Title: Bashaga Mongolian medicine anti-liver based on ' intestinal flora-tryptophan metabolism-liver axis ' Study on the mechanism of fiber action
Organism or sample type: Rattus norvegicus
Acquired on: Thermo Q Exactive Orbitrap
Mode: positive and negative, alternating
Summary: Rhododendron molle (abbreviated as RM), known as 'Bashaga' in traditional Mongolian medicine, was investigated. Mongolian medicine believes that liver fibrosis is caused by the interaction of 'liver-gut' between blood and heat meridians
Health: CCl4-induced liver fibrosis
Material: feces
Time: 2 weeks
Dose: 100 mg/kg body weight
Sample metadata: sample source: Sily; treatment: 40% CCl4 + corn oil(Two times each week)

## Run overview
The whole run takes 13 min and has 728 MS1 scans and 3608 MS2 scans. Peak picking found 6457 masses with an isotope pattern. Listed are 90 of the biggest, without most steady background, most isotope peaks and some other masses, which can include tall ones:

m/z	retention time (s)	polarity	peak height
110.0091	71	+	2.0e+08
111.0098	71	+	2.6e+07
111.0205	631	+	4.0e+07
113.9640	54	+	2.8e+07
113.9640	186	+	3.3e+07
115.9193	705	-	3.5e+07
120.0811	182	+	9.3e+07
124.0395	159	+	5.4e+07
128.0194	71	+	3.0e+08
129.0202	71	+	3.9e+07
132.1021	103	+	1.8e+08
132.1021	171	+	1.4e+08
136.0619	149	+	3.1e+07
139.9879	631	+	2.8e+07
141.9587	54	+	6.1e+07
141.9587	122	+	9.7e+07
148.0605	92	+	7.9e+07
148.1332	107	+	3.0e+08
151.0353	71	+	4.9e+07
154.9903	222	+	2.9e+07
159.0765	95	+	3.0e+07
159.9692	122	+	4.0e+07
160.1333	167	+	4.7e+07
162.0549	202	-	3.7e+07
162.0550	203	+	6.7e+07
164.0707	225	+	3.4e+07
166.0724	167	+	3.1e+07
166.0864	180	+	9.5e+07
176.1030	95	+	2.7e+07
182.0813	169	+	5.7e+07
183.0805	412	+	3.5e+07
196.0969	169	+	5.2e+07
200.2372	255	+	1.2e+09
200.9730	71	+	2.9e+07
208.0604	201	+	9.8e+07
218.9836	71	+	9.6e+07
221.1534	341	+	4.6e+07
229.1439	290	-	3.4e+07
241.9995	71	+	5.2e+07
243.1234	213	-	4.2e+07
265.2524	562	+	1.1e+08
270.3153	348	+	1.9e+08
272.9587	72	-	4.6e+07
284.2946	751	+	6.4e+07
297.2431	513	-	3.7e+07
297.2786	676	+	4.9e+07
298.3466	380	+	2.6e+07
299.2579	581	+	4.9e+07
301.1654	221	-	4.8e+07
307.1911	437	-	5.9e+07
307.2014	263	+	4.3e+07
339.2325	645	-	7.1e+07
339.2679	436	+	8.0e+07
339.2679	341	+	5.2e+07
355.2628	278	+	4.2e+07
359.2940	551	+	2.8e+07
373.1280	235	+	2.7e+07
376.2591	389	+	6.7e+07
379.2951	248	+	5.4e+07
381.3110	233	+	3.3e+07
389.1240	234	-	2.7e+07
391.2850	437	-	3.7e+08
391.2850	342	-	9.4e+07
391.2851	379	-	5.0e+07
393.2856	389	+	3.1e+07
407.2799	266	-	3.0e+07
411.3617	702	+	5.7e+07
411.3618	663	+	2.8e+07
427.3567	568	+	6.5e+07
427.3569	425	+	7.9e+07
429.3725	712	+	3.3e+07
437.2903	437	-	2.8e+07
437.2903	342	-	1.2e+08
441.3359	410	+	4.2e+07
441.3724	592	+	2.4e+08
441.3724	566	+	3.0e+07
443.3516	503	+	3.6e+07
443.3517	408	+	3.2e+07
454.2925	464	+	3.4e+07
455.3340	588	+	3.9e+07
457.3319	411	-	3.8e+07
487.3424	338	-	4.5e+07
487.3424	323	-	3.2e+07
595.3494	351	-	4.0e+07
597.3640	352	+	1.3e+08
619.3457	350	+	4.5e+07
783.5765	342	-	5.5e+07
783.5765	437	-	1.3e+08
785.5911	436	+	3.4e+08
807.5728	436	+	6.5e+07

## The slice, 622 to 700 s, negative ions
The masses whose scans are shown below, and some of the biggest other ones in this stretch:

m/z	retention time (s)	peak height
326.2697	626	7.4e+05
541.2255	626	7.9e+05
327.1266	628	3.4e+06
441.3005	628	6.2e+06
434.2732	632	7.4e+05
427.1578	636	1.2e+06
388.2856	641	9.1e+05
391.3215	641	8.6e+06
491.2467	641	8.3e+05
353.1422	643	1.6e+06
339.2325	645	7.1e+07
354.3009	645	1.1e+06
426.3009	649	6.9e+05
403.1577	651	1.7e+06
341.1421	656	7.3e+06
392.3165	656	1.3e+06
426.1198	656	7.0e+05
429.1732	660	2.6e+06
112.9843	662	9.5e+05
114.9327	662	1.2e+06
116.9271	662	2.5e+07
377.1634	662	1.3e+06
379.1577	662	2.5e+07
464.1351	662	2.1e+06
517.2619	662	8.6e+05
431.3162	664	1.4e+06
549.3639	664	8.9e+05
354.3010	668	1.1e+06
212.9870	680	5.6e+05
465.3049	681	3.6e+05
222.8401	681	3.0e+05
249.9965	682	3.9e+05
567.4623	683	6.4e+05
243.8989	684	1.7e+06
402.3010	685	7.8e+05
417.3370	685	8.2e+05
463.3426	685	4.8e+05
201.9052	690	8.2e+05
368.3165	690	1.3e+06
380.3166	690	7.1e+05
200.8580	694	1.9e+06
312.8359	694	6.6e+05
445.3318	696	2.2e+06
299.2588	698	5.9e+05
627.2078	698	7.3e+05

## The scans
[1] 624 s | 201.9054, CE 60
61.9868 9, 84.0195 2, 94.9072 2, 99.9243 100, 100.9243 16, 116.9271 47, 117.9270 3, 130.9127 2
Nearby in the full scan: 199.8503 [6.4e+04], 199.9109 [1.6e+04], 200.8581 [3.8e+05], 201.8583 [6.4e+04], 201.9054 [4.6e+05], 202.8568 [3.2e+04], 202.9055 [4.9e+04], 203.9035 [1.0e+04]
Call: Likely inorganic or metal-containing ion.

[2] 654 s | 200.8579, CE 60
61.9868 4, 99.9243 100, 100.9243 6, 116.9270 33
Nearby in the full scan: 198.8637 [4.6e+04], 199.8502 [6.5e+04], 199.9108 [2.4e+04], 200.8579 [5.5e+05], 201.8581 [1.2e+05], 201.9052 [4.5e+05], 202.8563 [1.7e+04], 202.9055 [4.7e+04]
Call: Likely inorganic or metal-containing ion.

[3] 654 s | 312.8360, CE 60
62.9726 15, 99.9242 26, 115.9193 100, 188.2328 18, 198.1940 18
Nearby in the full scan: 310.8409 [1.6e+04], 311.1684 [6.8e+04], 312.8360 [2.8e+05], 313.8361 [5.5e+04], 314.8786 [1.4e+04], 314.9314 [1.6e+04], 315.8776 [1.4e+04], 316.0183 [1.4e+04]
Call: Likely inorganic or metal-containing ion.

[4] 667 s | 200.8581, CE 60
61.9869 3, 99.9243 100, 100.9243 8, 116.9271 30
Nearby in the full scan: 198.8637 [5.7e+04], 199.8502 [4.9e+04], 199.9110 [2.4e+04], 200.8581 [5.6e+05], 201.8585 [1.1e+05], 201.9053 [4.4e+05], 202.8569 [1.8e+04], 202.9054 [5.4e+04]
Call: Likely inorganic or metal-containing ion.

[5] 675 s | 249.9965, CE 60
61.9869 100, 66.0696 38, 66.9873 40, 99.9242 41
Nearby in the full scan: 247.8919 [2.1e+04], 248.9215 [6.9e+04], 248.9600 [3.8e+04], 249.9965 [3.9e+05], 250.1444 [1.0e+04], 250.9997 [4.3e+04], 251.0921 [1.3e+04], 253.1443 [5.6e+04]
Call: Likely inorganic or metal-containing ion.

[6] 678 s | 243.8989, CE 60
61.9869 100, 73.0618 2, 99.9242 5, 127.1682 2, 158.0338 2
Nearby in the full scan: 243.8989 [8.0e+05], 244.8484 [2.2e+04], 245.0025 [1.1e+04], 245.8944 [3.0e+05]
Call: Likely inorganic or metal-containing ion.

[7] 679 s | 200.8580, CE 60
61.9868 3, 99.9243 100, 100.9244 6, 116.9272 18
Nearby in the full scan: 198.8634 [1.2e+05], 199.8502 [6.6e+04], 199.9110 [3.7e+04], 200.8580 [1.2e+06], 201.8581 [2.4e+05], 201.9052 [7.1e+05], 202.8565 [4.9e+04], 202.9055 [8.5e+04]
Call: Likely inorganic or metal-containing ion.

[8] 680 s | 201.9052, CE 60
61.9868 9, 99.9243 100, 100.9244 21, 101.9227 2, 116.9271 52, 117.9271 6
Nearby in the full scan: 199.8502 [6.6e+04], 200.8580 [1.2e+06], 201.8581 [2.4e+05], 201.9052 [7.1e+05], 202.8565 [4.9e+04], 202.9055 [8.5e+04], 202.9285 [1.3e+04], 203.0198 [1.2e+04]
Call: Likely inorganic or metal-containing ion.

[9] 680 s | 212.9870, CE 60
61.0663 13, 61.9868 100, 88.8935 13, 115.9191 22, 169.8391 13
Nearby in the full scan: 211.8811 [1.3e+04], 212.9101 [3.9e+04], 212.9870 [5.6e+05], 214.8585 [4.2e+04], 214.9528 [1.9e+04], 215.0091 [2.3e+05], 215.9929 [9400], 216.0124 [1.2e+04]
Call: Likely inorganic or metal-containing ion.

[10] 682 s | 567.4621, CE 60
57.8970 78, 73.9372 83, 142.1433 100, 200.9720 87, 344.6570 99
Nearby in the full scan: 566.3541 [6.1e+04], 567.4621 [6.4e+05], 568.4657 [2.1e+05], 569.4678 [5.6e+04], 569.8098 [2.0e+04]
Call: Best ion formula, uncertain: C34H63O6-. This scan alone may not settle the call. Much of the strong signal is not assigned to this ion.

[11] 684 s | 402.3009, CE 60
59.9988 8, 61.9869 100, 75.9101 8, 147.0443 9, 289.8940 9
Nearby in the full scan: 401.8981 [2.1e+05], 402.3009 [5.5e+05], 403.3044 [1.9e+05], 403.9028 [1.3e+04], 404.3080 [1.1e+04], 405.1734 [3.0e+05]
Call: Best ion formula, uncertain: C25H40NO3-. This scan alone may not settle the call. Much of the strong signal is not assigned to this ion.

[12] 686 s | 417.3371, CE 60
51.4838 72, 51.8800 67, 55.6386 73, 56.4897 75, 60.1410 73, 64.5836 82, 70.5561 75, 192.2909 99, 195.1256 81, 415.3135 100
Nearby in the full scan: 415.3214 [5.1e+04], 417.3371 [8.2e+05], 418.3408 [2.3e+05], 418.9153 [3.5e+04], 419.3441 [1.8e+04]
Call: Best ion formula, uncertain: C27H45O3-. This scan alone may not settle the call. Much of the strong signal is not assigned to this ion.

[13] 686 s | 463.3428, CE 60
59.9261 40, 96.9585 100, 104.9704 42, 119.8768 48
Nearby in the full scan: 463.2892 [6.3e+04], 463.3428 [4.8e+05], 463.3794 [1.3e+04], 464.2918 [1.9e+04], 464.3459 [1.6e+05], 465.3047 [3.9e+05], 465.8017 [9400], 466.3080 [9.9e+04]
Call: Best ion formula, uncertain: C28H47O5-. Much of the strong signal is not assigned to this ion.

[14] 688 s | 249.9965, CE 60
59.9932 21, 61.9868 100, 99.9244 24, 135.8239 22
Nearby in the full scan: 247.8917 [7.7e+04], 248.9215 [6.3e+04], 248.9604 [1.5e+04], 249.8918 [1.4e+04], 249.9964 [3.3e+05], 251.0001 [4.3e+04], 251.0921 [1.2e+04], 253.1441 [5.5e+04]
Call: Likely inorganic or metal-containing ion.

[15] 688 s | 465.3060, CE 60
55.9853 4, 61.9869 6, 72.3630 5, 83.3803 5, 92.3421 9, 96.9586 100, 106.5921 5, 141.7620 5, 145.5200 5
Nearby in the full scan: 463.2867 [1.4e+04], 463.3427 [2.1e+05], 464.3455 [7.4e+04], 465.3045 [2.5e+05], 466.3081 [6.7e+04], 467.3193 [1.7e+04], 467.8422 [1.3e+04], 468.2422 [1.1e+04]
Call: Ion formula C27H45O4S-; adduct and structure open. Much of the strong signal is not assigned to this ion.

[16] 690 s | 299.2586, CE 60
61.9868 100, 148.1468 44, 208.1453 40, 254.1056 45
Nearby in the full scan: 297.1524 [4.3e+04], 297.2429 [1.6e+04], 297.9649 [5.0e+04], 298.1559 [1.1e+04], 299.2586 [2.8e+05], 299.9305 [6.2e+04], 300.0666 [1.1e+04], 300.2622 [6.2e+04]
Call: Best ion formula, uncertain: C18H35O3-. Much of the strong signal is not assigned to this ion.

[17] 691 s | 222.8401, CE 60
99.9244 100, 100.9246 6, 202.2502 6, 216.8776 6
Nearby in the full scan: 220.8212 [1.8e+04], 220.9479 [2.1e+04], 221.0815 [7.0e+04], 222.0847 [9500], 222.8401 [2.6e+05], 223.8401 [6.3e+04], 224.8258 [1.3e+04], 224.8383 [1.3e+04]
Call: Likely inorganic or metal-containing ion.

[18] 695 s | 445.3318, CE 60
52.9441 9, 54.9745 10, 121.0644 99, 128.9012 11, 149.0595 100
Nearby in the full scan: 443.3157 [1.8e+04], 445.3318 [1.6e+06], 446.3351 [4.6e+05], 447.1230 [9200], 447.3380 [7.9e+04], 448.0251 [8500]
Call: Best ion formula, uncertain: C28H45O4-. Much of the strong signal is not assigned to this ion.

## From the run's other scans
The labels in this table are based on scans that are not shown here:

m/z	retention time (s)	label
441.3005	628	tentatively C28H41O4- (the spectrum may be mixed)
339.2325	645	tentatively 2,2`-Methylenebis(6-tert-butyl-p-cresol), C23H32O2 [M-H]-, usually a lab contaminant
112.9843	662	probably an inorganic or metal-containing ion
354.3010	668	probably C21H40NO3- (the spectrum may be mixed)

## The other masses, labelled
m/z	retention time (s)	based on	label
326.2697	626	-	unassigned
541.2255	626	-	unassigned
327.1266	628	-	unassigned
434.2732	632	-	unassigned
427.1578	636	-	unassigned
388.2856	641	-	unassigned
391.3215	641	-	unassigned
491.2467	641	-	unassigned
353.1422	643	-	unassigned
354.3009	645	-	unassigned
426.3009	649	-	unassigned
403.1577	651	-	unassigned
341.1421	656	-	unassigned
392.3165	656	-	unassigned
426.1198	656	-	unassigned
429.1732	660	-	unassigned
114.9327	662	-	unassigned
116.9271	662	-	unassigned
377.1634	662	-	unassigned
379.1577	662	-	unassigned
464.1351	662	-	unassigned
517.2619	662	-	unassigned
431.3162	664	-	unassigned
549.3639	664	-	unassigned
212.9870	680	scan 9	probably an inorganic or metal-containing ion
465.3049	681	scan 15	probably C27H45O4S- (the spectrum may be mixed)
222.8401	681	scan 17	probably an inorganic or metal-containing ion
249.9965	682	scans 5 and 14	probably an inorganic or metal-containing ion
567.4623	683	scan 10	tentatively C34H63O6- (the spectrum may be mixed)
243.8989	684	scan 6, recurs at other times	probably an inorganic or metal-containing ion (perhaps background, or a peak's tail)
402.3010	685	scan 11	tentatively C25H40NO3- (the spectrum may be mixed)
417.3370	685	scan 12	tentatively C27H45O3- (the spectrum may be mixed)
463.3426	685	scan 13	tentatively C28H47O5- (the spectrum may be mixed)
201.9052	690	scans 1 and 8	probably an inorganic or metal-containing ion
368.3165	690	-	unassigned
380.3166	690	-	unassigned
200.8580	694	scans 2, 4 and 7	probably an inorganic or metal-containing ion
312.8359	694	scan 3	probably an inorganic or metal-containing ion
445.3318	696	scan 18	tentatively C28H45O4- (the spectrum may be mixed)
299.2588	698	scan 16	tentatively C18H35O3- (the spectrum may be mixed)
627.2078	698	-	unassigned